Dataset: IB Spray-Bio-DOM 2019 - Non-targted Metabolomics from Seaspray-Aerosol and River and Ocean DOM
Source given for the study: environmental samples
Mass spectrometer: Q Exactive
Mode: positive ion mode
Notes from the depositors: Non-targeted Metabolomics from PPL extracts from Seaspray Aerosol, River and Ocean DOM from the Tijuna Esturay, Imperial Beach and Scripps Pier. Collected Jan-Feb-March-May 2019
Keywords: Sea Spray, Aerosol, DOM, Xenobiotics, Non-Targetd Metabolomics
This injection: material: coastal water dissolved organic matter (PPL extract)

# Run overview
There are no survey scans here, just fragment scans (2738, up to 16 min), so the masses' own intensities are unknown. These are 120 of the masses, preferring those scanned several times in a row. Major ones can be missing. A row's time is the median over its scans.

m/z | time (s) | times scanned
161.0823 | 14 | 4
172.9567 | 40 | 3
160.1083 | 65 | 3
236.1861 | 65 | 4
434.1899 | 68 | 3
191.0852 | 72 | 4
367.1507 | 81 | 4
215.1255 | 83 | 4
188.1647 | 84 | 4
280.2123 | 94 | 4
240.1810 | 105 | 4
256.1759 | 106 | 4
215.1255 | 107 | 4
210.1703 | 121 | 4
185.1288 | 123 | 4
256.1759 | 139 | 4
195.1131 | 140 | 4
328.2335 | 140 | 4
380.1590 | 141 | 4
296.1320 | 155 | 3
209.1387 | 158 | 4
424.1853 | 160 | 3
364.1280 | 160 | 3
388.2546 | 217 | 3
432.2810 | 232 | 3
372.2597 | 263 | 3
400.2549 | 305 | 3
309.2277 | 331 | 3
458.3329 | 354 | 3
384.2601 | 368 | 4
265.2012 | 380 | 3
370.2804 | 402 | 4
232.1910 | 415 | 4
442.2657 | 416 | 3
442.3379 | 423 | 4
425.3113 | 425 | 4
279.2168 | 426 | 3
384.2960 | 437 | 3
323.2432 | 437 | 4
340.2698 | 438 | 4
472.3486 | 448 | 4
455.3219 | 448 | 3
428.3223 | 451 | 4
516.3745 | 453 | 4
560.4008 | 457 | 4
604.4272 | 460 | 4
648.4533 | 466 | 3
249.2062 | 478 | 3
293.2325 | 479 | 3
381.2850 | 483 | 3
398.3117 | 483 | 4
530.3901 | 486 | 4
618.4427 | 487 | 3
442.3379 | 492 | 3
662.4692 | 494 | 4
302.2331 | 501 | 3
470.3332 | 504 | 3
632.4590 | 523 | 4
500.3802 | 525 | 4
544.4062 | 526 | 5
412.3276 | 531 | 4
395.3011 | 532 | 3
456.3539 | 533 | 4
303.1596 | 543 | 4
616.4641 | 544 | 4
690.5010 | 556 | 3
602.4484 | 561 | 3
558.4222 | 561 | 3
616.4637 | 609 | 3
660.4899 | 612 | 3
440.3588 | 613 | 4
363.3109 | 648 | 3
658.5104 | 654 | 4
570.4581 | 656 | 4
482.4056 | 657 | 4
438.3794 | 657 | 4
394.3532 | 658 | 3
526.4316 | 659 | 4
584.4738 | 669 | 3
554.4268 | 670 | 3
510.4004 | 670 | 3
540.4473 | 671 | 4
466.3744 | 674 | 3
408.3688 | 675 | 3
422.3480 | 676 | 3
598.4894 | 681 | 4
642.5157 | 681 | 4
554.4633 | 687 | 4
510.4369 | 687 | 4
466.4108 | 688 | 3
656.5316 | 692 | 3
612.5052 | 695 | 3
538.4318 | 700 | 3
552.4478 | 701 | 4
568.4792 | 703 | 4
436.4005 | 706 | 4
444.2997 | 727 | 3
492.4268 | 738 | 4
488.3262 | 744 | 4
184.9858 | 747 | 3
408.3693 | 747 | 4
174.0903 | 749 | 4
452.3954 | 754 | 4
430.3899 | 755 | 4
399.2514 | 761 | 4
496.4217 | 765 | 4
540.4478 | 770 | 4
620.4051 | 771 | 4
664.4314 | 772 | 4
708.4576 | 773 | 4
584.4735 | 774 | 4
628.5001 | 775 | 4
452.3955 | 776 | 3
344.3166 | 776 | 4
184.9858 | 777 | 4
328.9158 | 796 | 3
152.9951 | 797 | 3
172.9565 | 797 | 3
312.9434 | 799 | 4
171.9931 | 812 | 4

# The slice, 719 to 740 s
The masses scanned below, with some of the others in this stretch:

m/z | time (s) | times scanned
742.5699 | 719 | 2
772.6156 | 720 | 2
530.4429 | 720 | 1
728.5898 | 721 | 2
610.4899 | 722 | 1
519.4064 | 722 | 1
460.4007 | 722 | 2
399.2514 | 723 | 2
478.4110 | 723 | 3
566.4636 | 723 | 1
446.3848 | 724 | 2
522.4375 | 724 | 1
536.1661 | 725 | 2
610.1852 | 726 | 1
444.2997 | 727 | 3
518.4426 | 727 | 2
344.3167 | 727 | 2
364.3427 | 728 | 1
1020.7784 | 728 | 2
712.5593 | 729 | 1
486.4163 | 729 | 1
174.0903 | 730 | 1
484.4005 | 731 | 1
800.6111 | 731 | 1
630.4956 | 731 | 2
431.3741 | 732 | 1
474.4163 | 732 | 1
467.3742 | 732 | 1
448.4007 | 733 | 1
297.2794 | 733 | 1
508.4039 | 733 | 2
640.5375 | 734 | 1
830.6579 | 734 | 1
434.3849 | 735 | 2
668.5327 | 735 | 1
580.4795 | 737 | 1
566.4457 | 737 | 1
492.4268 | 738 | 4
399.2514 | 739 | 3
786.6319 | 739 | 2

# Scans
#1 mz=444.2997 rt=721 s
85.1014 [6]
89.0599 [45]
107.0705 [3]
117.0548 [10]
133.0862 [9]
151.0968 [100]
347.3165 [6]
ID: Tentatively 2-[2-(2-tetradecoxyethoxy)ethoxy]ethyl hydrogen sulfate, CCCCCCCCCCCCCCOCCOCCOCCOS(=O)(=O)O or a related isomer (C20H42O7S, [M+NH4]+). (p = 0.70).
Peaks: 347.3165 C20H43O4+ (H3NO3S lost); 151.0968 C6H15O4+; 117.0548 C5H9O3+; 89.0599 C4H9O2+; 85.1014 C6H13+

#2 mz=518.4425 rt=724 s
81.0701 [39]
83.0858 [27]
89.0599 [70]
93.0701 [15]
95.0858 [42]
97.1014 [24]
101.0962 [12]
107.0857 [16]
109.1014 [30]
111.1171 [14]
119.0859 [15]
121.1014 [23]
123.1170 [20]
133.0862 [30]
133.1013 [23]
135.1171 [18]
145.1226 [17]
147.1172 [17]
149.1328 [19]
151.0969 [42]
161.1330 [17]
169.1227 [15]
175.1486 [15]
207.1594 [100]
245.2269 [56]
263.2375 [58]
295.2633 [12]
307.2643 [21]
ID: Ion C29H60NO6+, likely [M+NH4]+ of C29H56O6; structure open. (p = 0.96).
Peaks: 263.2375 C18H31O+; 245.2269 C18H29+; 207.1594 C10H23O4+; 175.1486 C13H19+; 169.1227 C10H17O2+; 161.1330 C12H17+; 151.0969 C6H15O4+; 149.1328 C11H17+; 147.1172 C11H15+; 145.1226 C8H17O2+; 135.1171 C10H15+; 123.1170 C9H15+; 121.1014 C9H13+; 119.0859 C9H11+; 111.1171 C8H15+; 109.1014 C8H13+; 107.0857 C8H11+; 101.0962 C6H13O+; 97.1014 C7H13+; 95.0858 C7H11+; 93.0701 C7H9+; 83.0858 C6H11+; 81.0701 C6H9+

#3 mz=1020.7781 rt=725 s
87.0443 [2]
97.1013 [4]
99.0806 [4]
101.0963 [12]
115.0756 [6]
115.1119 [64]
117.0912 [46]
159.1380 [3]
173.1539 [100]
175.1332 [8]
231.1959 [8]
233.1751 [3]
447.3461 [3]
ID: Best ion formula, uncertain: C52H110NO17+. (p = 0.64).
Peaks: 231.1959 C13H27O3+; 175.1332 C9H19O3+; 173.1539 C10H21O2+; 117.0912 C6H13O2+; 115.1119 C7H15O+; 115.0756 C6H11O2+; 101.0963 C6H13O+; 99.0806 C6H11O+; 97.1013 C7H13+
Candidates for C52H106O17 [M+NH4]+, with the chance of each: CCCCOCC(C)OCC(C)OCC(C)OCC(C)OCC(C)OCC(C)OCC(C)OCC(C)OCC(C)OCC(C)OCC(C)OCC(C)OCC(C)OCC(C)OCC(C)OCC(C)O (48%); none of these (52%)

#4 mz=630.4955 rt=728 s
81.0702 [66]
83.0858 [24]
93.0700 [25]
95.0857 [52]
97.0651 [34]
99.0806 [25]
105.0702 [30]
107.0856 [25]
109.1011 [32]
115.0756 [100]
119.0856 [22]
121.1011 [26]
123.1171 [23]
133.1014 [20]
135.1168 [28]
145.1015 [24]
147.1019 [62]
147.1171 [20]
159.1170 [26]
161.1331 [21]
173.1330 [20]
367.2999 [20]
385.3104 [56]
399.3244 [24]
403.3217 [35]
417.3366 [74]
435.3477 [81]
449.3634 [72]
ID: By mass alone: 173.1330 C13H17+, 161.1331 C12H17+, 159.1170 C12H15+, 147.1171 C11H15+, 147.1019 C7H15O3+, 145.1015 C11H13+, 135.1168 C10H15+, 123.1171 C9H15+, 121.1011 C9H13+, 119.0856 C9H11+, 115.0756 C6H11O2+, 109.1011 C8H13+, 107.0856 C8H11+, 105.0702 C8H9+, 99.0806 C6H11O+, 97.0651 C6H9O+, 95.0857 C7H11+, 93.0700 C7H9+, 83.0858 C6H11+, 81.0702 C6H9+.

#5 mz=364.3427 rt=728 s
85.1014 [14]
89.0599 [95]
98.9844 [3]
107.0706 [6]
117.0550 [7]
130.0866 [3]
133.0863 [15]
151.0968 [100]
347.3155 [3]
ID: Tentatively 2-[2-(2-tetradecoxyethoxy)ethoxy]ethanol, CCCCCCCCCCCCCCOCCOCCOCCO or a related isomer (C20H42O4, [M+NH4]+). (p = 0.53).
Peaks: 151.0968 C6H15O4+; 117.0550 C5H9O3+; 107.0706 C4H11O3+; 85.1014 C6H13+
Candidates for C20H42O4 [M+NH4]+, with the chance of each: 2-[2-(2-tetradecoxyethoxy)ethoxy]ethanol, CCCCCCCCCCCCCCOCCOCCOCCO (36%); none of these (64%)

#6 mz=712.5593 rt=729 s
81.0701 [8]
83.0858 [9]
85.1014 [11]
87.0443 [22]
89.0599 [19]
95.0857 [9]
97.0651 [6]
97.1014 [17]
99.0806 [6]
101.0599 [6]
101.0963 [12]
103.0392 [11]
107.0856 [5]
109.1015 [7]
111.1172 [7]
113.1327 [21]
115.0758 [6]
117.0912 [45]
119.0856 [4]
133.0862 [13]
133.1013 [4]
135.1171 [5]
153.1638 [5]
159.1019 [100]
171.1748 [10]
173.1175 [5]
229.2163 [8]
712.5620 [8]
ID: By mass alone: 173.1175 C9H17O3+, 171.1748 C11H23O+, 159.1019 C8H15O3+, 135.1171 C10H15+, 117.0912 C6H13O2+, 115.0758 C6H11O2+, 113.1327 C8H17+, 111.1172 C8H15+, 109.1015 C8H13+, 103.0392 C4H7O3+, 101.0963 C6H13O+, 101.0599 C5H9O2+, 99.0806 C6H11O+, 97.1014 C7H13+, 97.0651 C6H9O+, 95.0857 C7H11+, 89.0599 C4H9O2+, 87.0443 C4H7O2+, 85.1014 C6H13+, 83.0858 C6H11+, 81.0701 C6H9+.

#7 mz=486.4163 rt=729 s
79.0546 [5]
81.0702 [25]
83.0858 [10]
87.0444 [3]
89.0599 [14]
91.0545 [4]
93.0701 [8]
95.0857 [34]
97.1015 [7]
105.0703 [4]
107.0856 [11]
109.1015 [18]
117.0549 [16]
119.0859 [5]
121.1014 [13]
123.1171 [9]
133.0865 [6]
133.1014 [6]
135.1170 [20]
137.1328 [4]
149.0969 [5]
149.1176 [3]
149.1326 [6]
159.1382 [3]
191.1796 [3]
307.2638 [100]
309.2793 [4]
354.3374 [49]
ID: Formula candidates: C28H56NO5+ 0.76. Under C28H56NO5+: fragments: 354.3374 C22H44NO2+, 149.1326 C11H17+, 149.0969 C10H13O+, 137.1328 C10H17+, 135.1170 C10H15+, 123.1171 C9H15+, 121.1014 C9H13+, 119.0859 C9H11+, 117.0549 C5H9O3+, 109.1015 C8H13+, 107.0856 C8H11+, 97.1015 C7H13+, 95.0857 C7H11+, 93.0701 C7H9+, 91.0545 C7H7+, 83.0858 C6H11+, 81.0702 C6H9+, 79.0546 C6H7+.

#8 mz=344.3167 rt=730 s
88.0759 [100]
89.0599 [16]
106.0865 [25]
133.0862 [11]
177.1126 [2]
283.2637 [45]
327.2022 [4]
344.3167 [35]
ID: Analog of GABA-C16:0 (CCCCCCCCCCCCCCCC(=O)NCCCC(=O)O); mass difference +2.0157, +H2. Formula C20H41NO3, [M+H]+. Suggests two more hydrogens (a reduced form). The scaffold is a hypothesis.
Peaks: 344.3167 C20H42NO3+ precursor; 106.0865 C4H12NO2+; 88.0759 C4H10NO+

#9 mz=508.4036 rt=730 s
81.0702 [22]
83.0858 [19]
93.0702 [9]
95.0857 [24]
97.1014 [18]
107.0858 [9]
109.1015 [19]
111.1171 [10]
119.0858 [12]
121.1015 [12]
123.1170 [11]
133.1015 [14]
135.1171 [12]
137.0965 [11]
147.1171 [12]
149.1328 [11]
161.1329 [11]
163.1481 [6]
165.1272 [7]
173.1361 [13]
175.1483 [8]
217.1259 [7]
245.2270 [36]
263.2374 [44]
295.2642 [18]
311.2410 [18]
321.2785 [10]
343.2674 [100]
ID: By mass alone: 165.1272 C11H17O+, 163.1481 C12H19+, 161.1329 C12H17+, 149.1328 C11H17+, 147.1171 C11H15+, 137.0965 C9H13O+, 135.1171 C10H15+, 123.1170 C9H15+, 121.1015 C9H13+, 119.0858 C9H11+, 111.1171 C8H15+, 109.1015 C8H13+, 107.0858 C8H11+, 97.1014 C7H13+, 95.0857 C7H11+, 93.0702 C7H9+, 83.0858 C6H11+, 81.0702 C6H9+.

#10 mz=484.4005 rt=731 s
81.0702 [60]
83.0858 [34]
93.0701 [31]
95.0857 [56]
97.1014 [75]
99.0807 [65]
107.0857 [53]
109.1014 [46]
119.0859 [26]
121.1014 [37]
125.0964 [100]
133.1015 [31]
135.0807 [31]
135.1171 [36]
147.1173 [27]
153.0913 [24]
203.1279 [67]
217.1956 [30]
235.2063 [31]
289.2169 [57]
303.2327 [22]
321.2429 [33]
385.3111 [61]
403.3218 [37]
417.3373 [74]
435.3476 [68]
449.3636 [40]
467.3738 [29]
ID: Best ion formula, uncertain: C28H54NO5+. (p = 0.88).
Peaks: 467.3738 C28H51O5+ (NH3 lost); 449.3636 C28H49O4+ (H2O + NH3 lost); 435.3476 C27H47O4+; 417.3373 C27H45O3+; 403.3218 C26H43O3+; 385.3111 C26H41O2+; 235.2063 C16H27O+; 217.1956 C16H25+; 203.1279 C10H19O4+; 153.0913 C9H13O2+; 147.1173 C11H15+; 135.1171 C10H15+; 135.0807 C9H11O+; 125.0964 C8H13O+; 121.1014 C9H13+; 119.0859 C9H11+; 109.1014 C8H13+; 107.0857 C8H11+; 99.0807 C6H11O+; 97.1014 C7H13+; 95.0857 C7H11+; 93.0701 C7H9+; 83.0858 C6H11+; 81.0702 C6H9+

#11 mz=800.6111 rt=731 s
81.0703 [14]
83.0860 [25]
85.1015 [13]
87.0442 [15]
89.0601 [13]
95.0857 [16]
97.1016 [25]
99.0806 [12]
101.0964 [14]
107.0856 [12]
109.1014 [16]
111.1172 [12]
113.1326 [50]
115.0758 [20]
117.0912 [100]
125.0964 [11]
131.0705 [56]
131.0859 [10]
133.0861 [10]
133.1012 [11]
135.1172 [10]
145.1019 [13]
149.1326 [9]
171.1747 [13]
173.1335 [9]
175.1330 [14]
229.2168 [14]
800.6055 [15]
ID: By mass alone: 171.1747 C11H23O+, 149.1326 C11H17+, 135.1172 C10H15+, 131.0859 C10H11+, 131.0705 C6H11O3+, 125.0964 C8H13O+, 117.0912 C6H13O2+, 115.0758 C6H11O2+, 113.1326 C8H17+, 111.1172 C8H15+, 109.1014 C8H13+, 107.0856 C8H11+, 101.0964 C6H13O+, 99.0806 C6H11O+, 97.1016 C7H13+, 95.0857 C7H11+, 89.0601 C4H9O2+, 87.0442 C4H7O2+, 85.1015 C6H13+, 83.0860 C6H11+, 81.0703 C6H9+.

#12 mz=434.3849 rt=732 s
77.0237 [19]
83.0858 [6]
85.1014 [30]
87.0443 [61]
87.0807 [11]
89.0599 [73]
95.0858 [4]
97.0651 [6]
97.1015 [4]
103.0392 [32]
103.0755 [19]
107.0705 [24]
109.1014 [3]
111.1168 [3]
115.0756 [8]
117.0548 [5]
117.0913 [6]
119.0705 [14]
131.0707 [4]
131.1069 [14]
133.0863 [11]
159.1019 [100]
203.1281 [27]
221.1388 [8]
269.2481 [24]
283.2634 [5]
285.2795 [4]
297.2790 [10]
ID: Best ion formula, uncertain: C24H52NO5+. A better scan would help confirm this. (p = 0.62).
Peaks: 285.2795 C18H37O2+ (C6H15NO3 lost); 203.1281 C10H19O4+; 159.1019 C8H15O3+; 131.1069 C7H15O2+; 119.0705 C5H11O3+; 117.0913 C6H13O2+; 117.0548 C5H9O3+; 115.0756 C6H11O2+; 107.0705 C4H11O3+; 103.0755 C5H11O2+; 103.0392 C4H7O3+; 97.1015 C7H13+; 97.0651 C6H9O+; 87.0807 C5H11O+; 87.0443 C4H7O2+; 85.1014 C6H13+; 83.0858 C6H11+; 77.0237 C2H5O3+

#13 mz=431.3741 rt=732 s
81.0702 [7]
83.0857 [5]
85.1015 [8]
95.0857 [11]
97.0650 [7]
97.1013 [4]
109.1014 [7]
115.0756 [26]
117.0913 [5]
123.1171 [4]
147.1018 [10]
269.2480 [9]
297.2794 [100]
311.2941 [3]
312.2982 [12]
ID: Ion C25H51O5+, likely [M+H]+ of C25H50O5; structure open. (p = 0.94).
Peaks: 297.2794 C19H37O2+ (C6H14O3 lost); 269.2480 C17H33O2+ (C8H18O3 lost); 147.1018 C7H15O3+; 117.0913 C6H13O2+; 115.0756 C6H11O2+; 109.1014 C8H13+; 97.1013 C7H13+; 97.0650 C6H9O+; 95.0857 C7H11+; 85.1015 C6H13+; 83.0857 C6H11+; 81.0702 C6H9+
Candidates for C25H50O5 [M+H]+, with the chance of each: CCCCCCCCCCCCCCCC(=O)OCC(C)OCC(C)OCC(C)O (in silico) (14%); CCCCCCCCCCCCCCCC(=O)OC(C)COC(C)COC(C)CO (8%); none of these (78%)

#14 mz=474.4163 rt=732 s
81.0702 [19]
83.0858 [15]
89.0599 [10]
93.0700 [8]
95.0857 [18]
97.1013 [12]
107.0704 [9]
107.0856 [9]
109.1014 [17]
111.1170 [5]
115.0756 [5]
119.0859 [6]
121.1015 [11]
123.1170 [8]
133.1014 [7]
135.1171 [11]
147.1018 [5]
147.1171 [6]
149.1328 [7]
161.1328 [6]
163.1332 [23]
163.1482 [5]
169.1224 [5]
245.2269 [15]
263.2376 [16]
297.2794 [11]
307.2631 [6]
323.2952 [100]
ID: Ion C27H56NO5+, likely [M+NH4]+ of C27H52O5; structure open. A better scan would help confirm this. (p = 0.81).
Peaks: 297.2794 C19H37O2+ (C8H19NO3 lost); 245.2269 C18H29+; 169.1224 C10H17O2+; 163.1482 C12H19+; 163.1332 C8H19O3+; 161.1328 C12H17+; 149.1328 C11H17+; 147.1171 C11H15+; 147.1018 C7H15O3+; 135.1171 C10H15+; 123.1170 C9H15+; 121.1015 C9H13+; 119.0859 C9H11+; 115.0756 C6H11O2+; 111.1170 C8H15+; 109.1014 C8H13+; 107.0856 C8H11+; 107.0704 C4H11O3+; 97.1013 C7H13+; 95.0857 C7H11+; 93.0700 C7H9+; 83.0858 C6H11+; 81.0702 C6H9+

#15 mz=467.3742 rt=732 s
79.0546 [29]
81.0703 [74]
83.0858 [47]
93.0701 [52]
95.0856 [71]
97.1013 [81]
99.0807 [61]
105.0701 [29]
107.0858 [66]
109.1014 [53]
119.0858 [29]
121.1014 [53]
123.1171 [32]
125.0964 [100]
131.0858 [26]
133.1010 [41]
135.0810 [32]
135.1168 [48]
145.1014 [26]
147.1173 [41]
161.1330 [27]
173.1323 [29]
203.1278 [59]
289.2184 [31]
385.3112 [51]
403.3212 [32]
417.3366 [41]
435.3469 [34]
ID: Best ion formula, uncertain: C28H51O5+. (p = 0.84).
Peaks: 435.3469 C27H47O4+ (CH4O lost); 417.3366 C27H45O3+; 403.3212 C26H43O3+; 385.3112 C26H41O2+; 203.1278 C10H19O4+; 173.1323 C13H17+; 161.1330 C12H17+; 147.1173 C11H15+; 145.1014 C11H13+; 135.1168 C10H15+; 135.0810 C9H11O+; 131.0858 C10H11+; 125.0964 C8H13O+; 123.1171 C9H15+; 121.1014 C9H13+; 119.0858 C9H11+; 109.1014 C8H13+; 107.0858 C8H11+; 105.0701 C8H9+; 99.0807 C6H11O+; 97.1013 C7H13+; 95.0856 C7H11+; 93.0701 C7H9+; 83.0858 C6H11+; 81.0703 C6H9+; 79.0546 C6H7+

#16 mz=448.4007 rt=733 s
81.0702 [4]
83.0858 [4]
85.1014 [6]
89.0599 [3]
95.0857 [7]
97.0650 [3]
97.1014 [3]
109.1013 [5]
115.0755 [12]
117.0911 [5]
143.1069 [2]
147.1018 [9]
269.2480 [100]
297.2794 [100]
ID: Appears at about the same time as scan 13, and together they fit one molecule, C25H50O5, as [M+H]+ there and [M+NH4]+ here. So this ion is probably C25H54NO5+.

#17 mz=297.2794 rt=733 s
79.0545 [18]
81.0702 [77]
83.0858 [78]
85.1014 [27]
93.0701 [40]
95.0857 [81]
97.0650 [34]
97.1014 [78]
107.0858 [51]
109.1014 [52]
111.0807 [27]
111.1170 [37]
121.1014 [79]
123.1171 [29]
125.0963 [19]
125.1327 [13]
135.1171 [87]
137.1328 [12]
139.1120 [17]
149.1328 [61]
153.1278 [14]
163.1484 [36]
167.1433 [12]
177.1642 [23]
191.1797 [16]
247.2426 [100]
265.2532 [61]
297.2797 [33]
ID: Ion formula C19H37O2+; adduct and structure open. (p = 1.00).
Peaks: 297.2797 C19H37O2+ precursor; 265.2532 C18H33O+ (CH4O lost); 247.2426 C18H31+; 167.1433 C11H19O+ (C8H18O lost); 163.1484 C12H19+; 153.1278 C10H17O+ (C9H20O lost); 149.1328 C11H17+; 139.1120 C9H15O+ (C10H22O lost); 137.1328 C10H17+ (C9H20O2 lost); 135.1171 C10H15+; 125.1327 C9H17+ (C10H20O2 lost); 125.0963 C8H13O+ (C11H24O lost); 123.1171 C9H15+ (C10H22O2 lost); 121.1014 C9H13+; 111.1170 C8H15+ (C11H22O2 lost); 111.0807 C7H11O+ (C12H26O lost); 109.1014 C8H13+ (C11H24O2 lost); 107.0858 C8H11+; 97.1014 C7H13+; 97.0650 C6H9O+; 95.0857 C7H11+; 93.0701 C7H9+; 85.1014 C6H13+; 83.0858 C6H11+; 81.0702 C6H9+; 79.0545 C6H7+

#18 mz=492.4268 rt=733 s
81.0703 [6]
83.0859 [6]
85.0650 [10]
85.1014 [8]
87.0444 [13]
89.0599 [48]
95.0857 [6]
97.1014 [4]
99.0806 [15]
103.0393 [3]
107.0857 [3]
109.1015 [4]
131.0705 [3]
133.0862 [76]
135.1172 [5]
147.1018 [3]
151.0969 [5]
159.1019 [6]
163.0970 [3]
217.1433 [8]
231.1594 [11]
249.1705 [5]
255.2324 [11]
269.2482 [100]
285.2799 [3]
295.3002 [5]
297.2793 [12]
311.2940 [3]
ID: Best ion formula, uncertain: C27H58NO6+. (p = 0.56).
Peaks: 269.2482 C17H33O2+; 255.2324 C16H31O2+; 249.1705 C12H25O5+; 231.1594 C12H23O4+; 217.1433 C11H21O4+; 159.1019 C8H15O3+; 151.0969 C6H15O4+; 135.1172 C10H15+; 109.1015 C8H13+; 99.0806 C6H11O+; 97.1014 C7H13+; 95.0857 C7H11+; 87.0444 C4H7O2+; 85.1014 C6H13+; 85.0650 C5H9O+; 83.0859 C6H11+; 81.0703 C6H9+

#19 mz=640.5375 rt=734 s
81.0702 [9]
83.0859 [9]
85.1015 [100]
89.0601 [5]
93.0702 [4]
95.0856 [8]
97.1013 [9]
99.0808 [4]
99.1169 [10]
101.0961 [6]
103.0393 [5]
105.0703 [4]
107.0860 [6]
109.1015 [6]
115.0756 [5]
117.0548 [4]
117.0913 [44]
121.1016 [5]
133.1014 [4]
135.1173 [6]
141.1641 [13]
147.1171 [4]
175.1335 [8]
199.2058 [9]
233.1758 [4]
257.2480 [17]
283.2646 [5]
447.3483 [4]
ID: Ion C34H74NO9+, likely [M+NH4]+ of C34H70O9; structure open. (p = 0.82).
Peaks: 257.2480 C16H33O2+; 233.1758 C12H25O4+; 199.2058 C13H27O+; 175.1335 C9H19O3+; 141.1641 C10H21+; 135.1173 C10H15+; 121.1016 C9H13+; 117.0913 C6H13O2+; 117.0548 C5H9O3+; 115.0756 C6H11O2+; 109.1015 C8H13+; 107.0860 C8H11+; 103.0393 C4H7O3+; 101.0961 C6H13O+; 99.1169 C7H15+; 99.0808 C6H11O+; 97.1013 C7H13+; 95.0856 C7H11+; 93.0702 C7H9+; 85.1015 C6H13+; 83.0859 C6H11+; 81.0702 C6H9+
Candidates for C34H70O9 [M+NH4]+, with the chance of each: CCCCCCCCCCOCC(C)OCC(C)OCC(C)OCC(C)OCC(C)OCC(C)OCC(C)OCC(C)O (in silico) (15%); CCCCCCCCCCCCOCC(C)OCC(C)OCC(C)OCC(C)OCC(C)OCC(C)OCCOCCO (4%); none of these (81%)

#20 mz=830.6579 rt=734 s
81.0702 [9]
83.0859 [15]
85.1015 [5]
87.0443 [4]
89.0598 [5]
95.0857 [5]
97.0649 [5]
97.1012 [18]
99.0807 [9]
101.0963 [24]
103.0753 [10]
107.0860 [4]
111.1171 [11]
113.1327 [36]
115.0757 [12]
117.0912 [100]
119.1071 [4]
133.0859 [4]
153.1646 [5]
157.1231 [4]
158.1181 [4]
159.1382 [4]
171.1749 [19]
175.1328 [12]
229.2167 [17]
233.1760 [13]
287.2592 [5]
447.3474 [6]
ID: Ion C43H92NO13+, likely [M+NH4]+ of C43H88O13; structure open. (p = 0.78).
Peaks: 447.3474 C28H47O4+; 287.2592 C17H35O3+; 233.1760 C12H25O4+; 229.2167 C14H29O2+; 175.1328 C9H19O3+; 171.1749 C11H23O+; 159.1382 C9H19O2+; 153.1646 C11H21+; 117.0912 C6H13O2+; 115.0757 C6H11O2+; 113.1327 C8H17+; 111.1171 C8H15+; 103.0753 C5H11O2+; 101.0963 C6H13O+; 99.0807 C6H11O+; 97.1012 C7H13+; 97.0649 C6H9O+; 95.0857 C7H11+; 89.0598 C4H9O2+; 87.0443 C4H7O2+; 85.1015 C6H13+; 83.0859 C6H11+; 81.0702 C6H9+

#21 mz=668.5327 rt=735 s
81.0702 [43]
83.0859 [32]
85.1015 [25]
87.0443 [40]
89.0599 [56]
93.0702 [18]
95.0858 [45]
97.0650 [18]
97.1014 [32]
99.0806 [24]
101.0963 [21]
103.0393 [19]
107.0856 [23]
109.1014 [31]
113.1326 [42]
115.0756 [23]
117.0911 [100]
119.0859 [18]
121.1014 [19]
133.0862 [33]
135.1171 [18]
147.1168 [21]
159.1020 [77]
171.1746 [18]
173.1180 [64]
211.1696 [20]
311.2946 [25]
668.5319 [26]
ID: Best ion formula, uncertain: C38H71N2O7+. What was isolated is the M+1 isotope of that ion. (p = 0.62)

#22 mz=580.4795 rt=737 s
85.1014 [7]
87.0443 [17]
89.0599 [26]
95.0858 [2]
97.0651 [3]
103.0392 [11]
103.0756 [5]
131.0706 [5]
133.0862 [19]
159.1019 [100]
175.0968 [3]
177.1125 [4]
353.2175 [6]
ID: Best ion formula, uncertain: C31H66NO8+. This spectrum alone may not be enough to confirm it. (p = 0.55).
Peaks: 353.2175 C16H33O8+; 159.1019 C8H15O3+; 131.0706 C6H11O3+; 103.0756 C5H11O2+; 103.0392 C4H7O3+; 87.0443 C4H7O2+; 85.1014 C6H13+

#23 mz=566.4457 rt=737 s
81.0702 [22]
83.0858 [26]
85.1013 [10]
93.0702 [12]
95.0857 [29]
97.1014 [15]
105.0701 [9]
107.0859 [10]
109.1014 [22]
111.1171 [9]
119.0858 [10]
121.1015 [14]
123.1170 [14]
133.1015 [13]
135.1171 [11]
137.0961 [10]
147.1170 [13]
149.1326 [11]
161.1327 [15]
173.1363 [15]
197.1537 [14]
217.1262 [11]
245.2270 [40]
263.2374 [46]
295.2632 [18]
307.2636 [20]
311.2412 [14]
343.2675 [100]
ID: By mass alone: 161.1327 C12H17+, 149.1326 C11H17+, 147.1170 C11H15+, 137.0961 C9H13O+, 135.1171 C10H15+, 123.1170 C9H15+, 121.1015 C9H13+, 119.0858 C9H11+, 111.1171 C8H15+, 109.1014 C8H13+, 107.0859 C8H11+, 105.0701 C8H9+, 97.1014 C7H13+, 95.0857 C7H11+, 93.0702 C7H9+, 85.1013 C6H13+, 83.0858 C6H11+, 81.0702 C6H9+. Formula candidates: C30H64NO6S+ 0.11.

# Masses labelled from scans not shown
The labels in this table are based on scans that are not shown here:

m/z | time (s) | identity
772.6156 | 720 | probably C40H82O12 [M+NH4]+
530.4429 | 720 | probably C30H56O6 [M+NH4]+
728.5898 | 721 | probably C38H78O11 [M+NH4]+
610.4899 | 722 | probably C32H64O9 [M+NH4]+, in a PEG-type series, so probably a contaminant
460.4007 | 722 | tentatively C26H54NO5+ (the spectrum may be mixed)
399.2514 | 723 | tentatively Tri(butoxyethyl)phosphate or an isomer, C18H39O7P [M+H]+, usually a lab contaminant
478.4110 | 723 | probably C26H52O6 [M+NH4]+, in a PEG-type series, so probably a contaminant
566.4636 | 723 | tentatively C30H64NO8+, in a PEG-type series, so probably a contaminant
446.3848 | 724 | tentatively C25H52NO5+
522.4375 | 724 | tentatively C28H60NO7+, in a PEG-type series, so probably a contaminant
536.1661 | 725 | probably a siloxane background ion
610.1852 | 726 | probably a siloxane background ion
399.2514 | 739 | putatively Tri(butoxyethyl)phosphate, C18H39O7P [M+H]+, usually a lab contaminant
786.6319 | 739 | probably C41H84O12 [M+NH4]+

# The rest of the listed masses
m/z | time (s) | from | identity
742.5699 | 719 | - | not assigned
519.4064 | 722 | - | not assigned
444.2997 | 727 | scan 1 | tentatively 2-[2-(2-tetradecoxyethoxy)ethoxy]ethyl hydrogen sulfate or an isomer, C20H42O7S [M+NH4]+, usually a lab contaminant
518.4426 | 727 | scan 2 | probably C29H56O6 [M+NH4]+
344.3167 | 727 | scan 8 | probably C20H41NO3 [M+H]+
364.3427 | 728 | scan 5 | tentatively 2-[2-(2-tetradecoxyethoxy)ethoxy]ethanol or an isomer, C20H42O4 [M+NH4]+, usually a lab contaminant
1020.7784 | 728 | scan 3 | tentatively C52H110NO17+
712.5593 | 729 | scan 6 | not assigned
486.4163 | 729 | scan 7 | not assigned
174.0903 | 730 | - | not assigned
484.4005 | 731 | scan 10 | tentatively C28H54NO5+
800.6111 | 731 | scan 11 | not assigned
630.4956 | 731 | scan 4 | not assigned
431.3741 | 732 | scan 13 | probably C25H50O5 [M+H]+
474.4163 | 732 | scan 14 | probably C27H52O5 [M+NH4]+
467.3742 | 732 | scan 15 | tentatively C28H51O5+
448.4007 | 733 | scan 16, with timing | probably [M+NH4]+ of the molecule that gives 431.3741 (C25H50O5)
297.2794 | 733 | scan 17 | C19H37O2+
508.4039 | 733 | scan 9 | not assigned
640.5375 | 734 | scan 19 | probably C34H70O9 [M+NH4]+
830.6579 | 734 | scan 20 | probably C43H88O13 [M+NH4]+
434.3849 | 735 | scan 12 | tentatively C24H52NO5+, in a PEG-type series, so probably a contaminant
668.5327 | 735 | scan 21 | perhaps an isotope peak of C38H71N2O7+
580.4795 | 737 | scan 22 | tentatively C31H66NO8+, in a PEG-type series, so probably a contaminant
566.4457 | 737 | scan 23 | not assigned
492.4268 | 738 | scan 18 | tentatively C27H58NO6+, in a PEG-type series, so probably a contaminant

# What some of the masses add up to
- At 732 s, 2 masses probably come from one molecule, C25H50O5: 431.3741 [M+H]+ and 448.4007 [M+NH4]+.